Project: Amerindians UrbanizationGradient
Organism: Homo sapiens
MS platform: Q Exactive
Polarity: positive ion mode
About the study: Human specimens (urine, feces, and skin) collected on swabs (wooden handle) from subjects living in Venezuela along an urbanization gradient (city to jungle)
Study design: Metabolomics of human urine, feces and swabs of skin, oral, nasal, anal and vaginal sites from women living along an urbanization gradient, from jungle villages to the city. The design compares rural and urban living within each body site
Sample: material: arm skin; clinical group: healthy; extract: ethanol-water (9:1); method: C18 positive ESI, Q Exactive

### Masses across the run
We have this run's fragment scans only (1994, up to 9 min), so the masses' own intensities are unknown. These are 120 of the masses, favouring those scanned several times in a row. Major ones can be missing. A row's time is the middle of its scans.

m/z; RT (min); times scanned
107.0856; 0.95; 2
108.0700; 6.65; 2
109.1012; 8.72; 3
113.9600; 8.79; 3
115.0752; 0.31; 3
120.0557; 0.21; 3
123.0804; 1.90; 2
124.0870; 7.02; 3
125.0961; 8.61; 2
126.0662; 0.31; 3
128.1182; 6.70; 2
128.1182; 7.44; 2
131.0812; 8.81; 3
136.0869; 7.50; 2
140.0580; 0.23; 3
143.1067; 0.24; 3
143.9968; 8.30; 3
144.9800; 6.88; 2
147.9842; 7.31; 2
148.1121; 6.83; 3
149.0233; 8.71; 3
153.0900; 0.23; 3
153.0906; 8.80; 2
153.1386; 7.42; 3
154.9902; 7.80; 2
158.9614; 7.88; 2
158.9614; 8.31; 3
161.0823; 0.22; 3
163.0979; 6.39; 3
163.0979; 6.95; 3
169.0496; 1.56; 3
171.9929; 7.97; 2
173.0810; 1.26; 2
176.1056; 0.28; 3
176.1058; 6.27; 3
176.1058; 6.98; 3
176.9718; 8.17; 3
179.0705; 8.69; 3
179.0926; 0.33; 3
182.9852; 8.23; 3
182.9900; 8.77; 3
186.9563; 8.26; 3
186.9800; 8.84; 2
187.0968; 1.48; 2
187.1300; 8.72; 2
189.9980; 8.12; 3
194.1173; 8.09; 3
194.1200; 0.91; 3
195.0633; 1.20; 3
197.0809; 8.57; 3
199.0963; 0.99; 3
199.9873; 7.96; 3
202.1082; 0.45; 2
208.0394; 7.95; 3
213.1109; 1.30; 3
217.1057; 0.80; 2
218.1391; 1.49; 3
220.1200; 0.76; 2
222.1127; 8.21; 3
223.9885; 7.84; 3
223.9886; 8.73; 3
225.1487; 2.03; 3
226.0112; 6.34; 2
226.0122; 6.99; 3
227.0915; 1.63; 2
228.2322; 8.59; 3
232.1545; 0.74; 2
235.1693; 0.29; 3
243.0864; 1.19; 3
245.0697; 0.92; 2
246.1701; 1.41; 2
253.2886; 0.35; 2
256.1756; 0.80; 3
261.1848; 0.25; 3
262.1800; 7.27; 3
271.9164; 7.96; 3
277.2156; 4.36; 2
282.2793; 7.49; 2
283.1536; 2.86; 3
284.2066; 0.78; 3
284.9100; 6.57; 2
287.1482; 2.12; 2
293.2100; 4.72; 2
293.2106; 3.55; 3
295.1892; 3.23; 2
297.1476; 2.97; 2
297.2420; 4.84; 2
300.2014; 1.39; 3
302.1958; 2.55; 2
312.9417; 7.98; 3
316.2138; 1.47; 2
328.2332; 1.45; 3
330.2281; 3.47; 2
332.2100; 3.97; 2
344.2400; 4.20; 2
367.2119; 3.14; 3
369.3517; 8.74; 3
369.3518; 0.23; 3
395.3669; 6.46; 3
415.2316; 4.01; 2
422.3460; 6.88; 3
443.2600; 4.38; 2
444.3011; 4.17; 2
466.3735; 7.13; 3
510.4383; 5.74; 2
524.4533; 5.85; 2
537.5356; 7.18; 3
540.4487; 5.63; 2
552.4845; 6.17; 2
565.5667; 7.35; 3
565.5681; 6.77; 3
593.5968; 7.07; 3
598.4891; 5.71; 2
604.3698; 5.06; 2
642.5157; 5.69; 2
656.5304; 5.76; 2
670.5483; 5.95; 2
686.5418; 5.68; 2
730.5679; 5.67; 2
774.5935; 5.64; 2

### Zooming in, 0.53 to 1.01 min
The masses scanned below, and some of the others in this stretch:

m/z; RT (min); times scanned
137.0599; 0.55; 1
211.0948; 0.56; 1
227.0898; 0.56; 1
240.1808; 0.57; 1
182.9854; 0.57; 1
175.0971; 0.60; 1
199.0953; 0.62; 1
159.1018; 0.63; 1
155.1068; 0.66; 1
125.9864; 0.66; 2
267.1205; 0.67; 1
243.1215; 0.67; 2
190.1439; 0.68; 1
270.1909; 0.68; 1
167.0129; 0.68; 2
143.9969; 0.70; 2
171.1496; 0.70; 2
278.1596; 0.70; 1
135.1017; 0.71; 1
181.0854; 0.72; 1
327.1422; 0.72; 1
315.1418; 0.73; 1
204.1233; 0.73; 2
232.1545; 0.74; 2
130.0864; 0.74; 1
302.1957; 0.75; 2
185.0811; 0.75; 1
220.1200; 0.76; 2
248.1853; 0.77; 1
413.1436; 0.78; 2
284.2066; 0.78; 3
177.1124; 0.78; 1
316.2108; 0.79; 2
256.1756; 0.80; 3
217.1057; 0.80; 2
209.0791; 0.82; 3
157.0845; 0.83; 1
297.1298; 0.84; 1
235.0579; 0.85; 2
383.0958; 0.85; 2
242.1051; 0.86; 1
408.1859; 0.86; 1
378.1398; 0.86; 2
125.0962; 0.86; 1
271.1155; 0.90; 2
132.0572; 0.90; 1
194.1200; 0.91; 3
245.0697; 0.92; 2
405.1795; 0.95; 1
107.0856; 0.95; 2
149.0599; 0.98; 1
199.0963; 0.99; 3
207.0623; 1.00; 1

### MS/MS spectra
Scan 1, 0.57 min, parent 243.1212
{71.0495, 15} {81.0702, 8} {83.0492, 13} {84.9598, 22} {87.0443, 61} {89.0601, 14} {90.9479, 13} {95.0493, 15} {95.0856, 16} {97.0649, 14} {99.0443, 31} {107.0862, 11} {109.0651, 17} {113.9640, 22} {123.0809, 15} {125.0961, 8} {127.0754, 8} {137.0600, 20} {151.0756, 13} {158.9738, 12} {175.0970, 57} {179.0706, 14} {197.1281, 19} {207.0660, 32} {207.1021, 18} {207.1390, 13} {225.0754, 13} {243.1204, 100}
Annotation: Small ions: 109.0651 C7H9O+, 107.0862 C8H11+, 99.0443 C5H7O2+, 97.0649 C6H9O+, 95.0856 C7H11+, 95.0493 C6H7O+, 89.0601 C4H9O2+, 87.0443 C4H7O2+, 81.0702 C6H9+, 71.0495 C4H7O+.

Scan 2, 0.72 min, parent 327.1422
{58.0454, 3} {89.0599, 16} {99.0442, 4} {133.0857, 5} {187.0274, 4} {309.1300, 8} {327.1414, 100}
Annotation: Candidate ion formulas, none certain: C14H24NaO7+ 0.57. Top candidate: [M+Na]+ of C14H24O7. Assuming C14H24NaO7+: assigned ions: 309.1300 C14H22NaO6+, 133.0857 C6H13O3+, 99.0442 C5H7O2+, 89.0599 C4H9O2+.

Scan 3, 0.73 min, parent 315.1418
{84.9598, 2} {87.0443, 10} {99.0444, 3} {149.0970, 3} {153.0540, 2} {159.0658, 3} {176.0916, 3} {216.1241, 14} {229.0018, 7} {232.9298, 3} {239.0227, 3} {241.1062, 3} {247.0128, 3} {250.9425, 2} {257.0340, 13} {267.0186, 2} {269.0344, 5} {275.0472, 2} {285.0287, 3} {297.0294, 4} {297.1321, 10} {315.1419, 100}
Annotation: Precursor loses H2O to 297.1321. Small ions: 149.0970 C10H13O+, 99.0444 C5H7O2+, 87.0443 C4H7O2+.

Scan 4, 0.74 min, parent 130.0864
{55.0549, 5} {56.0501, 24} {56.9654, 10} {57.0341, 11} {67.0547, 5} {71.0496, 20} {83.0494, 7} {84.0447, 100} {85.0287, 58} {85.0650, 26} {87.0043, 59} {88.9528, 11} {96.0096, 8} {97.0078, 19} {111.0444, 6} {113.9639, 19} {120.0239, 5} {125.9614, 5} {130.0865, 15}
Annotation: Ion formula C6H12NO2+; adduct and structure open. Confidence 0.98.
Peaks:
55.0549 = C4H7+
56.0501 = C3H6N+
57.0341 = C3H5O+
67.0547 = C5H7+
71.0496 = C4H7O+
83.0494 = C5H7O+
84.0447 = C4H6NO+
85.0287 = C4H5O2+
85.0650 = C5H9O+
130.0865 = C6H12NO2+ (precursor)

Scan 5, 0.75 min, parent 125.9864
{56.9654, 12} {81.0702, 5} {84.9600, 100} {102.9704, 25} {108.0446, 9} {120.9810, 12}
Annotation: Reads as calcium adduct ion (CaC3H4NO2+). Confidence 0.65.

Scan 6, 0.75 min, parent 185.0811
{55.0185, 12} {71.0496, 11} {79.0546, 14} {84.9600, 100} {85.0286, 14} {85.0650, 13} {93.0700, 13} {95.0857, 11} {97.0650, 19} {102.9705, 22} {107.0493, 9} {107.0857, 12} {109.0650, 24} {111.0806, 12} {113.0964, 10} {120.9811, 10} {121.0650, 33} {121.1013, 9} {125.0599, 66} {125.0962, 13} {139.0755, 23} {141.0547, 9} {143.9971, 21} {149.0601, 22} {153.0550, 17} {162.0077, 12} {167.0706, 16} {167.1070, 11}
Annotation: Likely formula C9H12O4 ([M+H]+, ion C9H13O4+). Confidence 0.75.
Peaks:
55.0185 = C3H3O+
71.0496 = C4H7O+
79.0546 = C6H7+
85.0286 = C4H5O2+
85.0650 = C5H9O+
93.0700 = C7H9+
95.0857 = C7H11+
97.0650 = C6H9O+
107.0493 = C7H7O+
107.0857 = C8H11+
109.0650 = C7H9O+
111.0806 = C7H11O+
113.0964 = C7H13O+
121.0650 = C8H9O+
125.0599 = C7H9O2+
139.0755 = C8H11O2+
141.0547 = C7H9O3+
149.0601 = C9H9O2+
153.0550 = C8H9O3+
167.0706 = C9H11O3+

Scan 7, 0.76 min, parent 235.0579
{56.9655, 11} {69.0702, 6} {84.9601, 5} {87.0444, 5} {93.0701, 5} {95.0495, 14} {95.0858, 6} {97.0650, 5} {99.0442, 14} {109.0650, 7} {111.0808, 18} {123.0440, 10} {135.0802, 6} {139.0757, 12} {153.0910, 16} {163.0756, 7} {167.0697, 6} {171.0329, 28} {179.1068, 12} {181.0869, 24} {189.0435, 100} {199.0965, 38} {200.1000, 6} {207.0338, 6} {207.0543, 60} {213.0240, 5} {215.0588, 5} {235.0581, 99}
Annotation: Best ion formula, uncertain: C10H12NaO5+. A better scan would help confirm this. Some main peaks are unassigned, so the spectrum may be mixed.

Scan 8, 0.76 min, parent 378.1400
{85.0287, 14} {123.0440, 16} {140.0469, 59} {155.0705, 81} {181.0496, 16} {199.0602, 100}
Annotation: [M+NH4]+ of C15H20O10: Glucosyringic acid, COc1cc(C(=O)O)cc(OC)c1OC1OC(CO)C(O)C(O)C1O, or an isomer much like it. Confidence 0.94. Likely class: Tannins.
Peaks:
85.0287 = C4H5O2+
123.0440 = C7H7O2+
140.0469 = C7H8O3+•
155.0705 = C8H11O3+
181.0496 = C9H9O4+
199.0602 = C9H11O5+
Structure candidates for C15H20O10 [M+NH4]+, most likely first:
Glucosyringic acid, COc1cc(C(=O)O)cc(OC)c1OC1OC(CO)C(O)C(O)C1O: 40%
Benzoic acid + 1O, 2MeO, O-Hex, COc1cc(C(=O)OC2OC(CO)C(O)C(O)C2O)cc(OC)c1O: 12%
other: 48%

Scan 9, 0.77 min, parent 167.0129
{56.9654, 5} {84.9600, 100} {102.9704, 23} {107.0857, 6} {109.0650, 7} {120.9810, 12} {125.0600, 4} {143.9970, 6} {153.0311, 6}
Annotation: Likely inorganic or metal-containing ion. Confidence 0.80.

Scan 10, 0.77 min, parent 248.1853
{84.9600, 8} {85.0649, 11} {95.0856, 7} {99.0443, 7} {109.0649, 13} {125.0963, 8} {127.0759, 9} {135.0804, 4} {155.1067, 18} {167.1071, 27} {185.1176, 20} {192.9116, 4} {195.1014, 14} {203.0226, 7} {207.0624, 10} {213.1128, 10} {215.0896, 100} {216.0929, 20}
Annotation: Likely formula C12H22O4 ([M+NH4]+, ion C12H26NO4+).

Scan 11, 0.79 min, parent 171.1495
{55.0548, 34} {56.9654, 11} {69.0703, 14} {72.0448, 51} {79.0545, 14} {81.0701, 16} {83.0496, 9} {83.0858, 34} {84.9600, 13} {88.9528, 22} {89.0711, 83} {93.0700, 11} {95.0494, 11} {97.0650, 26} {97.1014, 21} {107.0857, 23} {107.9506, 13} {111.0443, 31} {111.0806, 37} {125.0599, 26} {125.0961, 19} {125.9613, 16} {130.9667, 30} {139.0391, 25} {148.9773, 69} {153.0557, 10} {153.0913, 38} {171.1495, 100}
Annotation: Tentatively 3-Cyclohexyl-1,1-dimethylurea, CN(C)C(=O)NC1CCCCC1 or a related isomer (C9H18N2O, [M+H]+). Confidence 0.55.
Peaks:
55.0548 = C4H7+
69.0703 = C5H9+
72.0448 = C3H6NO+
79.0545 = C6H7+
81.0701 = C6H9+
83.0496 = C5H7O+
83.0858 = C6H11+
89.0711 = C3H9N2O+
93.0700 = C7H9+
97.0650 = C6H9O+
97.1014 = C7H13+
107.0857 = C8H11+
111.0806 = C7H11O+
171.1495 = C9H19N2O+ (precursor)
Structure candidates for C9H18N2O [M+H]+, most likely first:
3-Cyclohexyl-1,1-dimethylurea, CN(C)C(=O)NC1CCCCC1: 30%
other: 70%

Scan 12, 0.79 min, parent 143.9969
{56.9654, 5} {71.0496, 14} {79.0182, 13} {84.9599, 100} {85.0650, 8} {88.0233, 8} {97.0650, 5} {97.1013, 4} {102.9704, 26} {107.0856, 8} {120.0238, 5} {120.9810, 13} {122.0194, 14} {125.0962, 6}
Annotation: Reads as calcium adduct ion (CaC3H6NO3+). Confidence 0.54.

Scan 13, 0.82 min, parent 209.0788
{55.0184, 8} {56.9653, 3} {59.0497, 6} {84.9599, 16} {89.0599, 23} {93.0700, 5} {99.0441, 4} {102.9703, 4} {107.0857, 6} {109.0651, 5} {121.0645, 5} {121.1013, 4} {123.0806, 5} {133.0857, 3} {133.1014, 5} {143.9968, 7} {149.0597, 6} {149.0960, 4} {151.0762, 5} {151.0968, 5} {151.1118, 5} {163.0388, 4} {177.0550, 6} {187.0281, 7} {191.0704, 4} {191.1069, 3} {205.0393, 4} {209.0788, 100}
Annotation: Likely formula C9H14O4 ([M+Na]+, ion C9H14NaO4+). This ion alone may not settle the call. Confidence 0.90.
Peaks:
55.0184 = C3H3O+
59.0497 = C3H7O+
89.0599 = C4H9O2+
93.0700 = C7H9+
99.0441 = C5H7O2+
107.0857 = C8H11+
109.0651 = C7H9O+
121.0645 = C8H9O+
133.0857 = C6H13O3+
149.0597 = C9H9O2+
151.0762 = C9H11O2+
209.0788 = C9H14NaO4+ (precursor)

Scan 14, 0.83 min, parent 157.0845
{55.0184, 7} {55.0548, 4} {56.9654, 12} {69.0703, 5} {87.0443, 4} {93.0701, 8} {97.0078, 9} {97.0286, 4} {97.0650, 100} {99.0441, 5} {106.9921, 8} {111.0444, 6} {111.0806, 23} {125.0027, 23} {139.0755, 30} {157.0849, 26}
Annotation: Best ion formula, uncertain: C6H14NaO3+. The call may need more than this one scan. Confidence 0.71.
Peaks:
55.0184 = C3H3O+
55.0548 = C4H7+
69.0703 = C5H9+
87.0443 = C4H7O2+
97.0650 = C6H9O+
157.0849 = C6H14NaO3+ (precursor)

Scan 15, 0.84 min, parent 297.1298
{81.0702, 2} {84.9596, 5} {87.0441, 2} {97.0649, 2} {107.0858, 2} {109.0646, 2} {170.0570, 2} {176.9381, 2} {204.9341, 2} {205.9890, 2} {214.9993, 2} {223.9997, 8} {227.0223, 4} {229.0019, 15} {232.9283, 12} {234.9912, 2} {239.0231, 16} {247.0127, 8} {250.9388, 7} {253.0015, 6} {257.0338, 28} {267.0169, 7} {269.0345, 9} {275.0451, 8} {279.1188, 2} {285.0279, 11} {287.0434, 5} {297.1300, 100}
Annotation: Likely inorganic or metal-containing ion. A better scan would help confirm this. Confidence 0.78.

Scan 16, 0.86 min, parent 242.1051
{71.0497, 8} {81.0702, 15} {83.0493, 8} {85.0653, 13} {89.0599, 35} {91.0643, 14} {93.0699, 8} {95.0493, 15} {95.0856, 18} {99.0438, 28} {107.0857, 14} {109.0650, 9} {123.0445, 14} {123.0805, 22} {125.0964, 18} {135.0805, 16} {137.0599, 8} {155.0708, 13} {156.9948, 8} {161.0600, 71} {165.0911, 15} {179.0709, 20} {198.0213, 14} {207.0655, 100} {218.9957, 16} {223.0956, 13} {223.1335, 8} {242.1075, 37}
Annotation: Small ions: 109.0650 C7H9O+, 107.0857 C8H11+, 95.0856 C7H11+, 95.0493 C6H7O+, 93.0699 C7H9+, 89.0599 C4H9O2+, 85.0653 C5H9O+, 83.0493 C5H7O+, 81.0702 C6H9+, 71.0497 C4H7O+.

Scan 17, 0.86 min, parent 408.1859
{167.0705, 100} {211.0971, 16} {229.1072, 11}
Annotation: Tentatively COc1cc(CC(O)CO)cc(OC)c1OC1OC(CO)C(O)C(O)C1O or a related isomer (C17H26O10, [M+NH4]+). Confidence 0.53.
Peaks:
167.0705 = C9H11O3+
211.0971 = C11H15O4+
229.1072 = C11H17O5+

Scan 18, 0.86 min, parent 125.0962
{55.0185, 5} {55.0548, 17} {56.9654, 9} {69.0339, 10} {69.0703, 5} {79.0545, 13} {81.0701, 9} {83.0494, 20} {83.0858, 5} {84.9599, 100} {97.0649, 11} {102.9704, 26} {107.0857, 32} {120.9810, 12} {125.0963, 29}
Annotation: Likely formula C8H12O ([M+H]+, ion C8H13O+). Some main peaks are unassigned, so the spectrum may be mixed.

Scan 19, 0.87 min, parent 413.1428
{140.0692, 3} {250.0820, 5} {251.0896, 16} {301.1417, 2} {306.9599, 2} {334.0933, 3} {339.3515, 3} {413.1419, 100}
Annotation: Likely formula C17H26O10 ([M+Na]+, ion C17H26NaO10+). Confidence 0.96.
Peaks:
250.0820 = C11H15NaO5+•
251.0896 = C11H16NaO5+
301.1417 = C16H22NaO4+
413.1419 = C17H26NaO10+ (precursor)
Structure candidates for C17H26O10 [M+Na]+, most likely first:
COc1cc(CC(O)CO)cc(OC)c1OC1OC(CO)C(O)C(O)C1O: 13%
other: 87%

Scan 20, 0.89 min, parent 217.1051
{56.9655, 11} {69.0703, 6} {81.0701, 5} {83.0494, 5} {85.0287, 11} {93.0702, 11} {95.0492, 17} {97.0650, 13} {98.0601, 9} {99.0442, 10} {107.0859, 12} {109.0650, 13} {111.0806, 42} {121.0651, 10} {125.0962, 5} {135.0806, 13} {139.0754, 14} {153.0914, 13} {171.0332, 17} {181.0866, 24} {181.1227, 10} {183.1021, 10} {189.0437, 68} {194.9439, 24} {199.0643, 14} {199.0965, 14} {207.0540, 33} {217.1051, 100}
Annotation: Best ion formula, uncertain: C13H14NO2+. What was isolated is the M+1 isotope of that ion.

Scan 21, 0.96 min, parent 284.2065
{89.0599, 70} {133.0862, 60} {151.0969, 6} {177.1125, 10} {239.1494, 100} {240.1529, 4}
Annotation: [M+NH4]+ of C12H26O6; best candidate, uncertain: 3,6,9,12,15-Pentaoxaheptadecan-1-ol, CCOCCOCCOCCOCCOCCO. Confidence 0.55. Likely class: Organooxygen compounds.
Peaks:
89.0599 = C4H9O2+
133.0862 = C6H13O3+
151.0969 = C6H15O4+
239.1494 = C10H23O6+
Structure candidates for C12H26O6 [M+NH4]+, most likely first:
3,6,9,12,15-Pentaoxaheptadecan-1-ol, CCOCCOCCOCCOCCOCCO: 55%
other: 45%

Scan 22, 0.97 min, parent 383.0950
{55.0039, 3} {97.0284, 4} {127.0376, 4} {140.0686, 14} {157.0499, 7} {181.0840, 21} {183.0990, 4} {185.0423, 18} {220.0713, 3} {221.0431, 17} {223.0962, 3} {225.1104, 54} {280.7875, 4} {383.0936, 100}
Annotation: This mass peaks at the same time as that of scan 8, and together they fit one molecule, C15H20O10, as [M+NH4]+ there and [M+Na]+ here. So this ion is probably C15H20NaO10+.

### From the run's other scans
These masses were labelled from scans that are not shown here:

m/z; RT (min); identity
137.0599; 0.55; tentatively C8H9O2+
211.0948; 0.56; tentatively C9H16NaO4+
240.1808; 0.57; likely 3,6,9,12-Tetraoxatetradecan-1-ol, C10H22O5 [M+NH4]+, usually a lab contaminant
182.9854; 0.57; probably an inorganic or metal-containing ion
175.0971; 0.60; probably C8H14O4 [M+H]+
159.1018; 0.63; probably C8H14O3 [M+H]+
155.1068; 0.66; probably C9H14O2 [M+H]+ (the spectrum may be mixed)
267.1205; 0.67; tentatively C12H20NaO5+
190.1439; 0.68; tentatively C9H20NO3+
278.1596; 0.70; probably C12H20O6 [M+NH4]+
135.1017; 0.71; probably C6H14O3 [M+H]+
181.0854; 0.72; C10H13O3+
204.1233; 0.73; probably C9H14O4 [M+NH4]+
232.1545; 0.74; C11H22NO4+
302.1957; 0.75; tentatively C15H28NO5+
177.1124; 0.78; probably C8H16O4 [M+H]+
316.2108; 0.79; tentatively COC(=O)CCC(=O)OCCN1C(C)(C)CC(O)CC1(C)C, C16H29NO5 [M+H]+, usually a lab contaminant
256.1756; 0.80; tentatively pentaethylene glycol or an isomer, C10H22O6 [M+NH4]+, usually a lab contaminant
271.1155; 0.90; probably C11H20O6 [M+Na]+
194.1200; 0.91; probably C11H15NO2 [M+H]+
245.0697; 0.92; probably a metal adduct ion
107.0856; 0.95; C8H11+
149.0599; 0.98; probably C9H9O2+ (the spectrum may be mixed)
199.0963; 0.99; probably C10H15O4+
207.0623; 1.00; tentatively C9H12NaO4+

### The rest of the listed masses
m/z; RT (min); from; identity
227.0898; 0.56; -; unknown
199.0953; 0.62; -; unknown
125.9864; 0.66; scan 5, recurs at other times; probably a calcium adduct ion (perhaps background, or a peak's tail)
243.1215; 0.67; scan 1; unknown
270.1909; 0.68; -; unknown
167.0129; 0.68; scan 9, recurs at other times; probably an inorganic or metal-containing ion (perhaps background, or a peak's tail)
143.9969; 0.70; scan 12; probably a calcium adduct ion
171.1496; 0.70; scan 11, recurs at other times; tentatively 3-Cyclohexyl-1,1-dimethylurea or an isomer, C9H18N2O [M+H]+ (perhaps background, or a peak's tail)
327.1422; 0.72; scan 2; unknown
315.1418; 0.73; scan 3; unknown
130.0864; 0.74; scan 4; C6H12NO2+
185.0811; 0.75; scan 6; probably C9H12O4 [M+H]+
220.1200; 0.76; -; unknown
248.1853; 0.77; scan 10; probably C12H22O4 [M+NH4]+
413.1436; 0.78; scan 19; probably C17H26O10 [M+Na]+
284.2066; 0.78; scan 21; tentatively 3,6,9,12,15-Pentaoxaheptadecan-1-ol, C12H26O6 [M+NH4]+, usually a lab contaminant
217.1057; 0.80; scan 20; perhaps an isotope peak of C13H14NO2+
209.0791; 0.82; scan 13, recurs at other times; probably C9H14O4 [M+Na]+ (perhaps background, or a peak's tail)
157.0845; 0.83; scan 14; tentatively C6H14NaO3+
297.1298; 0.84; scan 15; probably an inorganic or metal-containing ion
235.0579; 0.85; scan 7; tentatively C10H12NaO5+ (the spectrum may be mixed)
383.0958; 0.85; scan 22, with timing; probably [M+Na]+ of the molecule that gives 378.1398 (Glucosyringic acid or an isomer)
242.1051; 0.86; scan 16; unknown
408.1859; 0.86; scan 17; tentatively COc1cc(CC(O)CO)cc(OC)c1OC1OC(CO)C(O)C(O)C1O or an isomer, C17H26O10 [M+NH4]+
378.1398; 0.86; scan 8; Glucosyringic acid or an isomer, C15H20O10 [M+NH4]+
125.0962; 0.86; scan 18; probably C8H12O [M+H]+ (the spectrum may be mixed)
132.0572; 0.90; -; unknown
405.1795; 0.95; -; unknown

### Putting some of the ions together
- At 0.86 min, 2 masses probably come from one molecule, Glucosyringic acid or an isomer (C15H20O10): 378.1398 [M+NH4]+ and 383.0958 [M+Na]+.